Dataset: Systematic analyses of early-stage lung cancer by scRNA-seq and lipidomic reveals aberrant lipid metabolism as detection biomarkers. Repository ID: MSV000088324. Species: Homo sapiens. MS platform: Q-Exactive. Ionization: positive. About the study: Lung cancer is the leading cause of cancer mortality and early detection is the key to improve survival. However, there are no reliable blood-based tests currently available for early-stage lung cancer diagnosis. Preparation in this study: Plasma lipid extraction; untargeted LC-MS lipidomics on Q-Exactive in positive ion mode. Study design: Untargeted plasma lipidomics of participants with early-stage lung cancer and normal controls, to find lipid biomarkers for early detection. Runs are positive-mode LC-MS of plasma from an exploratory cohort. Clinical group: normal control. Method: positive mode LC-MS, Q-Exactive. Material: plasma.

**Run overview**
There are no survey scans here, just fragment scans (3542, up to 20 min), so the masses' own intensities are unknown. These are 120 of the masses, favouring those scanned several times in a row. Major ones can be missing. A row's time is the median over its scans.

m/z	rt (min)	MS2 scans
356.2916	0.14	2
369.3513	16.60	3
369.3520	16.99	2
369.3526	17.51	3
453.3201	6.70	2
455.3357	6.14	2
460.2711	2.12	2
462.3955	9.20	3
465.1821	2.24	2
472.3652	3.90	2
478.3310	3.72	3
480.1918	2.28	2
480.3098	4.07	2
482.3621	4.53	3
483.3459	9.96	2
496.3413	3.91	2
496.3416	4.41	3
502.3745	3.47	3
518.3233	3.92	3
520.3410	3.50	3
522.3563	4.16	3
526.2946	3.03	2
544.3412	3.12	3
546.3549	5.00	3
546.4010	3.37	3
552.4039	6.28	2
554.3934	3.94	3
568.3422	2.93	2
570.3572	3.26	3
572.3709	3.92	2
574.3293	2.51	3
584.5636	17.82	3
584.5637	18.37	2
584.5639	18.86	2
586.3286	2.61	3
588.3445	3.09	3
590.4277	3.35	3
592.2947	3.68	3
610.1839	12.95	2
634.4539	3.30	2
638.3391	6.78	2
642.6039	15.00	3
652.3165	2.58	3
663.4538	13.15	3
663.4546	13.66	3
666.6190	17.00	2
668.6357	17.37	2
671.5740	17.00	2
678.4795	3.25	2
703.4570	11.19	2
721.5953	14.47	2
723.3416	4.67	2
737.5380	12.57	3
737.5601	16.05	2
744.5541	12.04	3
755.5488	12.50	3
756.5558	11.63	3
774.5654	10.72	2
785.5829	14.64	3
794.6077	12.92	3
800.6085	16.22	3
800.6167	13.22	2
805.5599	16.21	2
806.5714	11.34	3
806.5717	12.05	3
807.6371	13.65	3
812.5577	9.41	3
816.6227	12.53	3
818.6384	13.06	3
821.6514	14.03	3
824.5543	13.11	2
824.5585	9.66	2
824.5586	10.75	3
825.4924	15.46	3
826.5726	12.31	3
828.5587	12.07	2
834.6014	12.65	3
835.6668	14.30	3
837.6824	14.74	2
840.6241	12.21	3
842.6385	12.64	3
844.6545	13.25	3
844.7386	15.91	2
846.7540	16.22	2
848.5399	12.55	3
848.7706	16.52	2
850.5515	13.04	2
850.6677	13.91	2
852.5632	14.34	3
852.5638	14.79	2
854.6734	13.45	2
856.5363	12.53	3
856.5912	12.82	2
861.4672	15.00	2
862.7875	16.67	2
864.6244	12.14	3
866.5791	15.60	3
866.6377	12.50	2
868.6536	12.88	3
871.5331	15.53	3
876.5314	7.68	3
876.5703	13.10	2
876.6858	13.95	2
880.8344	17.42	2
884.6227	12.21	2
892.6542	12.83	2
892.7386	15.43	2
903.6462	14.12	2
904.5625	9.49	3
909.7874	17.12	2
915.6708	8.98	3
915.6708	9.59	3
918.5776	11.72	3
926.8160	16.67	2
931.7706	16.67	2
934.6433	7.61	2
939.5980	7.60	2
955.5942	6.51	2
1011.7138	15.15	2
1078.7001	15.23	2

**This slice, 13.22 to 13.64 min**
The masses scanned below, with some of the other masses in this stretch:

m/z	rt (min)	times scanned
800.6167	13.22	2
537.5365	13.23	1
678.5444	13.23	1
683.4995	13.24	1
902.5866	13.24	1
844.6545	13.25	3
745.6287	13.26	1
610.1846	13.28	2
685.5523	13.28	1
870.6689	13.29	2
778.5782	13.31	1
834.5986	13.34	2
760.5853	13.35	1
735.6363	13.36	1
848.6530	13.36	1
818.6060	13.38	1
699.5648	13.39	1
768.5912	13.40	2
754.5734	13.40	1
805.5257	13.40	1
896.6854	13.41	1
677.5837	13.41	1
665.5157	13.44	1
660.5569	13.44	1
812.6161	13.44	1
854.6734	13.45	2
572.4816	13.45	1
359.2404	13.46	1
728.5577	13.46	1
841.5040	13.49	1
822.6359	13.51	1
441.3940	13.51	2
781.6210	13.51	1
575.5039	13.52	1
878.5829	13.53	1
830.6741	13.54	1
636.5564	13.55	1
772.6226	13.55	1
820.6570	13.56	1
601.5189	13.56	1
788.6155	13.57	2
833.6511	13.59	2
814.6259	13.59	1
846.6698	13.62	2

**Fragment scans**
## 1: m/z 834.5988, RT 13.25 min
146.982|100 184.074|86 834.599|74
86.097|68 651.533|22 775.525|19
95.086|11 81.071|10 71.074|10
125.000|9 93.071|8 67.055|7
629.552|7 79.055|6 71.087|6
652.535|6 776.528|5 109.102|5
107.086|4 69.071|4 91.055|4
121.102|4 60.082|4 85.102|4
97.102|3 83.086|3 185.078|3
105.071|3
C46H86NNaO8P+; most likely C46H86NO8P as [M+Na]+. No structure assigned. Confidence 0.84. Class: Glycerophospholipids.
Annotated peaks: m/z 834.599 C46H86NNaO8P+ (precursor); m/z 775.525 C43H77NaO8P+ loss of C3H9N; m/z 146.982 C2H5NaO4P+; m/z 121.102 C9H13+; m/z 109.102 C8H13+; m/z 107.086 C8H11+; m/z 95.086 C7H11+; m/z 93.071 C7H9+; m/z 91.055 C7H7+; m/z 86.097 C5H12N+; m/z 81.071 C6H9+; m/z 79.055 C6H7+; m/z 71.087 C5H11+; m/z 69.071 C5H9+; m/z 67.055 C5H7+

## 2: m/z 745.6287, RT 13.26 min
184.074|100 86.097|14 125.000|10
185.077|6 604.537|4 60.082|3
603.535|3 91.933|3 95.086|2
Lipid SM 37:1;O2 (C42H85N2O6P, [M+H]+); chains and positions are not fixed. Confidence 0.98.
Annotated peaks: m/z 184.074 C5H15NO4P+; m/z 125.000 C2H6O4P+; m/z 86.097 C5H12N+

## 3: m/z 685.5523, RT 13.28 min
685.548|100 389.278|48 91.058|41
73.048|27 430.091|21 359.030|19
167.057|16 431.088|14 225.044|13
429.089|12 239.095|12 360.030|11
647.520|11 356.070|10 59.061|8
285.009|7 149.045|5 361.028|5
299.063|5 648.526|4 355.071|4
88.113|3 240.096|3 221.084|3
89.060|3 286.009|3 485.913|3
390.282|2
Fragments with one fitting formula: 89.060 C4H9O2+, 88.113 C5H14N+, 59.061 C2H7N2+. Formula: undetermined. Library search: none.

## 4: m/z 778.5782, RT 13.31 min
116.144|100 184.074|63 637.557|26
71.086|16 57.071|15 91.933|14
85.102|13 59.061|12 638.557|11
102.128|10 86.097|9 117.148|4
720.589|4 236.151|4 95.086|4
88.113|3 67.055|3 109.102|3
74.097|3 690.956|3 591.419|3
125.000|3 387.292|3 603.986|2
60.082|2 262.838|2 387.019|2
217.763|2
The ion is C45H81NO7P+. Confidence 0.91. Class: Glycerophospholipids. This scan alone may not settle the call.
Annotated peaks: m/z 184.074 C5H15NO4P+; m/z 116.144 C7H18N+; m/z 102.128 C6H16N+; m/z 86.097 C5H12N+; m/z 85.102 C6H13+; m/z 71.086 C5H11+; m/z 57.071 C4H9+

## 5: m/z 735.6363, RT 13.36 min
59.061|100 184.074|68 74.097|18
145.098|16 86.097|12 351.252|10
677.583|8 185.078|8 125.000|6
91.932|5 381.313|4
Fragments with one fitting formula: 145.098 C6H13N2O2+, 86.097 C5H12N+, 74.097 C4H12N+, 59.061 C2H7N2+. Formula: undetermined. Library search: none.

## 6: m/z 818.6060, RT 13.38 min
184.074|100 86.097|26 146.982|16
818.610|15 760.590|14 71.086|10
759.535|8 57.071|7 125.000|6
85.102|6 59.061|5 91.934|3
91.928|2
Likely the lipid PC O-40:7 (C48H84NO7P, [M+H]+). This scan alone may not settle the call. Confidence 0.70.
Annotated peaks: m/z 818.610 C48H85NO7P+ (precursor); m/z 759.535 C45H76O7P+ loss of C3H9N; m/z 184.074 C5H15NO4P+; m/z 125.000 C2H6O4P+; m/z 86.097 C5H12N+; m/z 85.102 C6H13+; m/z 71.086 C5H11+; m/z 57.071 C4H9+

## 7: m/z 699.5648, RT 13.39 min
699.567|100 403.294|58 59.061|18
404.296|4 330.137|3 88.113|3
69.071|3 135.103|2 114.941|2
[M+Na]+ of C41H76N2O5; a weak lead is CCCCCCCC=CC(CCCCCCC(=O)NC(CCCN)C(=O)O)OC(=O)CCCCCCCC=CCCCCCCCCC or something close to it. Confidence 0.51. Class: Fatty Acyls.
Annotated peaks: m/z 699.567 C41H76N2NaO5+ (precursor); m/z 403.294 C22H40N2NaO3+; m/z 135.103 C6H15O3+; m/z 88.113 C5H14N+; m/z 69.071 C5H9+; m/z 59.061 C2H7N2+
Chance of each structure for C41H76N2O5 [M+Na]+: CCCCCCCC=CC(CCCCCCC(=O)NC(CCCN)C(=O)O)OC(=O)CCCCCCCC=CCCCCCCCCC: 0.33; something else: 0.67

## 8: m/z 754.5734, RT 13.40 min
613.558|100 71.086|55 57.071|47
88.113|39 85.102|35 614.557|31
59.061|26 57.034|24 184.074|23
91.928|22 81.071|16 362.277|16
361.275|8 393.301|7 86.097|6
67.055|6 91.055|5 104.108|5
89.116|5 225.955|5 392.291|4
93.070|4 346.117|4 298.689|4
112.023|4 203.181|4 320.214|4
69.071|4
Best ion formula, uncertain: C43H81NO7P+. Confidence 0.88.
Annotated peaks: m/z 614.557 C40H72NO3+; m/z 613.558 C41H73O3+; m/z 393.301 C24H41O4+; m/z 361.275 C23H37O3+; m/z 184.074 C5H15NO4P+; m/z 104.108 C5H14NO+; m/z 93.070 C7H9+; m/z 91.055 C7H7+; m/z 88.113 C5H14N+; m/z 86.097 C5H12N+; m/z 85.102 C6H13+; m/z 81.071 C6H9+; m/z 71.086 C5H11+; m/z 67.055 C5H7+; m/z 57.071 C4H9+; m/z 57.034 C3H5O+

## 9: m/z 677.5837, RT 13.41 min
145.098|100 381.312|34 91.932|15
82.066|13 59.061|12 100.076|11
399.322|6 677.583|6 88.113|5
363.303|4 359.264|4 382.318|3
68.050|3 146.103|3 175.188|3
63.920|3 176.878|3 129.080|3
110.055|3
Comes out with scan 7, and the two masses fit one molecule, C41H76N2O5, as [M+Na]+ there and [M+H]+ here. The ion is then C41H77N2O5+.
Annotated peaks: m/z 677.583 C41H77N2O5+ (precursor); m/z 399.322 C22H43N2O4+; m/z 381.312 C22H41N2O3+; m/z 363.303 C22H39N2O2+; m/z 145.098 C6H13N2O2+; m/z 100.076 C5H10NO+; m/z 88.113 C5H14N+; m/z 82.066 C5H8N+; m/z 59.061 C2H7N2+

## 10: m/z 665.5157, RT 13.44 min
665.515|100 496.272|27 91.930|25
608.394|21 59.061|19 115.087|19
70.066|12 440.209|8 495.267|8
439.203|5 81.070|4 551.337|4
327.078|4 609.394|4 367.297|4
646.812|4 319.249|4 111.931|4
Fragments with one fitting formula: 115.087 C5H11N2O+, 81.070 C6H9+, 70.066 C4H8N+, 59.061 C2H7N2+. Formula: undetermined. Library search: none.

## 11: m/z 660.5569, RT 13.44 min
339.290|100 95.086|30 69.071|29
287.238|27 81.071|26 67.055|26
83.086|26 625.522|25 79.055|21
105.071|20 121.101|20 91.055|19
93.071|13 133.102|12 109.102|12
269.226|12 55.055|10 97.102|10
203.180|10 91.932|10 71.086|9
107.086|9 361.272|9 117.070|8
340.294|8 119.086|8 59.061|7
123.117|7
Best ion formula, uncertain: C41H74NO5+.
Annotated peaks: m/z 625.522 C41H69O4+ loss of H2O + NH3; m/z 339.290 C21H39O3+; m/z 287.238 C20H31O+; m/z 203.180 C15H23+; m/z 133.102 C10H13+; m/z 123.117 C9H15+; m/z 121.101 C9H13+; m/z 119.086 C9H11+; m/z 117.070 C9H9+; m/z 109.102 C8H13+; m/z 107.086 C8H11+; m/z 105.071 C8H9+; m/z 97.102 C7H13+; m/z 95.086 C7H11+; m/z 93.071 C7H9+; m/z 91.055 C7H7+; m/z 83.086 C6H11+; m/z 81.071 C6H9+; m/z 79.055 C6H7+; m/z 71.086 C5H11+; m/z 69.071 C5H9+; m/z 67.055 C5H7+; m/z 55.055 C4H7+

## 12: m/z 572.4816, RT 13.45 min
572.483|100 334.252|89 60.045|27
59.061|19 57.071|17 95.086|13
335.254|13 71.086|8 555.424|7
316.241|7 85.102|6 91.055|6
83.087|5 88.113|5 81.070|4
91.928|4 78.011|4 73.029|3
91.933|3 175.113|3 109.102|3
Ranked ion formulas (unconfirmed): C33H67NO4P+ 0.80. Under C33H67NO4P+: assigned ions: 334.252 C17H37NO3P+, 95.086 C7H11+, 91.055 C7H7+, 88.113 C5H14N+, 85.102 C6H13+, 83.087 C6H11+, 81.070 C6H9+, 71.086 C5H11+, 60.045 C2H6NO+, 57.071 C4H9+. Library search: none.

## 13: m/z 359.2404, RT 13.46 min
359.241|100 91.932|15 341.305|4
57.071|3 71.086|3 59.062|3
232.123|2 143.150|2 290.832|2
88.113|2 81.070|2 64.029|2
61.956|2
The ion is C17H36NaO6+. Another ion of the same compound would help confirm this.

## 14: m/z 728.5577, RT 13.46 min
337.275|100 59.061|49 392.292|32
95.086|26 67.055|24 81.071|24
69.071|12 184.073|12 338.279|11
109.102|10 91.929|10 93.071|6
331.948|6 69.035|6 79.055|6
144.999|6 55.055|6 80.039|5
C41H79NO7P+; most likely C41H78NO7P as [M+H]+. No structure assigned. Confidence 0.96. Class: Glycerophospholipids.
Annotated peaks: m/z 392.292 C20H43NO4P+; m/z 337.275 C21H37O3+; m/z 109.102 C8H13+; m/z 95.086 C7H11+; m/z 93.071 C7H9+; m/z 81.071 C6H9+; m/z 79.055 C6H7+; m/z 69.071 C5H9+; m/z 69.035 C4H5O+; m/z 67.055 C5H7+; m/z 55.055 C4H7+

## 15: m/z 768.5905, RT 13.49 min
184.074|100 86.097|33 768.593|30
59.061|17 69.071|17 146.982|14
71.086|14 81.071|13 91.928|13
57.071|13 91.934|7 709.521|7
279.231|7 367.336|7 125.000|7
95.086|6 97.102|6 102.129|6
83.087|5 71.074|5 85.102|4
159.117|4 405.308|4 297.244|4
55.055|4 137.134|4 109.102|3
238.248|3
Best ion formula, uncertain: C44H83NO7P+. Confidence 0.85. Class: Glycerophospholipids.
Annotated peaks: m/z 768.593 C44H83NO7P+ (precursor); m/z 709.521 C41H74O7P+ loss of C3H9N; m/z 367.336 C27H43+; m/z 184.074 C5H15NO4P+; m/z 159.117 C12H15+; m/z 125.000 C2H6O4P+; m/z 102.129 C6H16N+; m/z 97.102 C7H13+; m/z 95.086 C7H11+; m/z 86.097 C5H12N+; m/z 85.102 C6H13+; m/z 83.087 C6H11+; m/z 81.071 C6H9+; m/z 71.086 C5H11+; m/z 69.071 C5H9+; m/z 57.071 C4H9+

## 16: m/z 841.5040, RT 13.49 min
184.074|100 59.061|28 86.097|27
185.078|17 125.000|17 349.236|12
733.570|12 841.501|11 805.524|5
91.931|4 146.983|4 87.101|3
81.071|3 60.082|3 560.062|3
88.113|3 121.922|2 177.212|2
Fragments with one fitting formula: 86.097 C5H12N+, 59.061 C2H7N2+. Formula: undetermined. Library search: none.

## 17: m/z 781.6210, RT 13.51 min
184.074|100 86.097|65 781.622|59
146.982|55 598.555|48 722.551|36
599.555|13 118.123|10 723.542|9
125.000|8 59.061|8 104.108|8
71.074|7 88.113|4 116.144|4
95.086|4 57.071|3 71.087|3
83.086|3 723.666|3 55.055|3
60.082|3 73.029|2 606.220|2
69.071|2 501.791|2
Best ion formula, uncertain: C43H87N2NaO6P+. Confidence 0.75.
Annotated peaks: m/z 781.622 C43H87N2NaO6P+ (precursor); m/z 723.542 C39H77N2NaO6P+ loss of C4H10; m/z 722.551 C40H78NNaO6P+ loss of C3H9N; m/z 118.123 C6H16NO+; m/z 104.108 C5H14NO+; m/z 88.113 C5H14N+; m/z 86.097 C5H12N+; m/z 59.061 C2H7N2+

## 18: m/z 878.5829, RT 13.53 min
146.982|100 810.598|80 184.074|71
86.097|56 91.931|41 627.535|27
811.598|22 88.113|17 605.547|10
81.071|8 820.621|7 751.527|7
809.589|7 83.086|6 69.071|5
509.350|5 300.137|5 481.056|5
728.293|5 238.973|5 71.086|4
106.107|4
Fragments with one fitting formula: 88.113 C5H14N+, 86.097 C5H12N+, 83.086 C6H11+, 81.071 C6H9+, 69.071 C5H9+. Formula: undetermined. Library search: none.

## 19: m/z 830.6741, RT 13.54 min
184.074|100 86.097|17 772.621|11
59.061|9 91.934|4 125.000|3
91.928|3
Fragments with one fitting formula: 86.097 C5H12N+, 59.061 C2H7N2+. Formula: undetermined. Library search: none.

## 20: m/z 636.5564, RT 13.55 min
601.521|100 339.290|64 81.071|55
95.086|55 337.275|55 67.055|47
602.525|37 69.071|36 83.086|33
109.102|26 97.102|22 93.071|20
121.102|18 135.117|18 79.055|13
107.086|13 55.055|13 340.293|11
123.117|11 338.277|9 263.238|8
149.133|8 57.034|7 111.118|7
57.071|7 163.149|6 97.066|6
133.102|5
Lipid: DG 18:1_18:2 (C39H70O5, [M+NH4]+).
Annotated peaks: m/z 601.521 C39H69O4+ loss of H2O + NH3; m/z 339.290 C21H39O3+; m/z 337.275 C21H37O3+; m/z 263.238 C18H31O+; m/z 163.149 C12H19+; m/z 149.133 C11H17+; m/z 135.117 C10H15+; m/z 133.102 C10H13+; m/z 123.117 C9H15+; m/z 121.102 C9H13+; m/z 111.118 C8H15+; m/z 109.102 C8H13+; m/z 107.086 C8H11+; m/z 97.102 C7H13+; m/z 97.066 C6H9O+; m/z 95.086 C7H11+; m/z 93.071 C7H9+; m/z 83.086 C6H11+; m/z 81.071 C6H9+; m/z 79.055 C6H7+; m/z 69.071 C5H9+; m/z 67.055 C5H7+; m/z 57.071 C4H9+; m/z 57.034 C3H5O+; m/z 55.055 C4H7+

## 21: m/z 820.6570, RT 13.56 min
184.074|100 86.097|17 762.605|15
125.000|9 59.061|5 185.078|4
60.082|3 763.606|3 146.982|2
Best ion formula, uncertain: C47H92NNaO6P+. Another ion of the same compound would help confirm this. Confidence 0.85.
Annotated peaks: m/z 86.097 C5H12N+

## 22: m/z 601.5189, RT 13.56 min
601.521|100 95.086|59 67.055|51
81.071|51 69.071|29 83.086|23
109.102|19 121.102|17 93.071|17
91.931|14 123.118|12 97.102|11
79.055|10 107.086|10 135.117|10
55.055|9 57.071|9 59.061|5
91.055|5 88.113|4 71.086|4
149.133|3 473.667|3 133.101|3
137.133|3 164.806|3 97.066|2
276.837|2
Appears at about the same time as scan 20, and together they fit one molecule, C39H70O5, as [M+NH4]+ there and [M+H-H2O]+ here. That would make the ion C39H69O4+.
Annotated peaks: m/z 601.521 C39H69O4+ (precursor); m/z 149.133 C11H17+; m/z 137.133 C10H17+; m/z 135.117 C10H15+; m/z 133.101 C10H13+; m/z 123.118 C9H15+; m/z 121.102 C9H13+; m/z 109.102 C8H13+; m/z 107.086 C8H11+; m/z 97.102 C7H13+; m/z 97.066 C6H9O+; m/z 95.086 C7H11+; m/z 93.071 C7H9+; m/z 91.055 C7H7+; m/z 83.086 C6H11+; m/z 81.071 C6H9+; m/z 79.055 C6H7+; m/z 71.086 C5H11+; m/z 69.071 C5H9+; m/z 67.055 C5H7+; m/z 57.071 C4H9+; m/z 55.055 C4H7+

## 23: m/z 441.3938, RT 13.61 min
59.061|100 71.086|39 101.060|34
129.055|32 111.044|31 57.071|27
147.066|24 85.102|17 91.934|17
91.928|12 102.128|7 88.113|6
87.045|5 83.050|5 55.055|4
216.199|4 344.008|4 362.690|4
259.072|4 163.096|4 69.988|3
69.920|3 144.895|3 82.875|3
C27H53O4+; most likely C27H52O4 as [M+H]+. No structure assigned. Confidence 0.89. Class: Fatty Acyls.
Annotated peaks: m/z 147.066 C6H11O4+; m/z 129.055 C6H9O3+; m/z 111.044 C6H7O2+; m/z 101.060 C5H9O2+; m/z 87.045 C4H7O2+; m/z 85.102 C6H13+; m/z 83.050 C5H7O+; m/z 71.086 C5H11+; m/z 57.071 C4H9+
Chance of each structure for C27H52O4 [M+H]+: CCCCCCCCCCCCCOC(=O)CCCCC(=O)OCCCCCCCC (in silico): 0.14; something else: 0.86

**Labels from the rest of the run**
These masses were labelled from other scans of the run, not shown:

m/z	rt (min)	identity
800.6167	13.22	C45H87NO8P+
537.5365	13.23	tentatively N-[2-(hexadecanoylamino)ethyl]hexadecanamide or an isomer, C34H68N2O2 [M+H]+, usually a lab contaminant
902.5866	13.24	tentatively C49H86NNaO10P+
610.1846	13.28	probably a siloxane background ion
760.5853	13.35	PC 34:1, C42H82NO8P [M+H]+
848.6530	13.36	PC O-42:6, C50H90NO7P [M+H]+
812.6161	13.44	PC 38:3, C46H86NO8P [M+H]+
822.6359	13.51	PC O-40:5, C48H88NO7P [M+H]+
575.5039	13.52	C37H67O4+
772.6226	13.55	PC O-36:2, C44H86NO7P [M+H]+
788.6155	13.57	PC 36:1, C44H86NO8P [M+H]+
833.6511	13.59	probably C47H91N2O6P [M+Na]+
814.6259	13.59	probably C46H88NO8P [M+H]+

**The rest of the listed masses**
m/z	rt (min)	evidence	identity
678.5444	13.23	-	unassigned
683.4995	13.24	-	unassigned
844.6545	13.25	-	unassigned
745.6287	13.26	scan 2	SM 37:1;O2, C42H85N2O6P [M+H]+
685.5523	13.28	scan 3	unassigned
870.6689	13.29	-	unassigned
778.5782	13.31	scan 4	probably C45H81NO7P+
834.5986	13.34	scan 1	probably C46H86NO8P [M+Na]+
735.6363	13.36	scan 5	unassigned
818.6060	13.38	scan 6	likely PC O-40:7, C48H84NO7P [M+H]+
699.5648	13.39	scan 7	tentatively CCCCCCCC=CC(CCCCCCC(=O)NC(CCCN)C(=O)O)OC(=O)CCCCCCCC=CCCCCCCCCC or an isomer, C41H76N2O5 [M+Na]+
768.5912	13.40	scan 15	tentatively C44H83NO7P+
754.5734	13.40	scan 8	tentatively C43H81NO7P+
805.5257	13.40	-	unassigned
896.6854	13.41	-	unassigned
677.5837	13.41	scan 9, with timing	probably [M+H]+ of the molecule that gives 699.5648 (C41H76N2O5)
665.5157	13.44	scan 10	unassigned
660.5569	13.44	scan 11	tentatively C41H74NO5+
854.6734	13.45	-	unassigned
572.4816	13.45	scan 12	unassigned
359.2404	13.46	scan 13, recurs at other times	probably C17H36NaO6+ (perhaps background, or a peak's tail)
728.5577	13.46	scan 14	probably C41H78NO7P [M+H]+
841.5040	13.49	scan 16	unassigned
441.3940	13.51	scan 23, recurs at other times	probably C27H52O4 [M+H]+ (perhaps background, or a peak's tail)
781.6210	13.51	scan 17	tentatively C43H87N2NaO6P+
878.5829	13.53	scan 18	unassigned
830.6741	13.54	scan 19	unassigned
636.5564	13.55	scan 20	DG 18:1_18:2, C39H70O5 [M+NH4]+
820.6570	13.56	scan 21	tentatively C47H92NNaO6P+
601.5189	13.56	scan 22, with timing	probably [M+H-H2O]+ of the molecule that gives 636.5564 (DG 18:1_18:2)
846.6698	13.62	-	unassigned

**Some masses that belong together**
- At 13.39 min, 2 masses probably come from one molecule, tentatively CCCCCCCC=CC(CCCCCCC(=O)NC(CCCN)C(=O)O)OC(=O)CCCCCCCC=CCCCCCCCCC or an isomer (C41H76N2O5): 699.5648 [M+Na]+ and 677.5837 [M+H]+.
- At 13.55 min, 2 masses probably come from one molecule, DG 18:1_18:2 (C39H70O5): 636.5564 [M+NH4]+ and 601.5189 [M+H-H2O]+.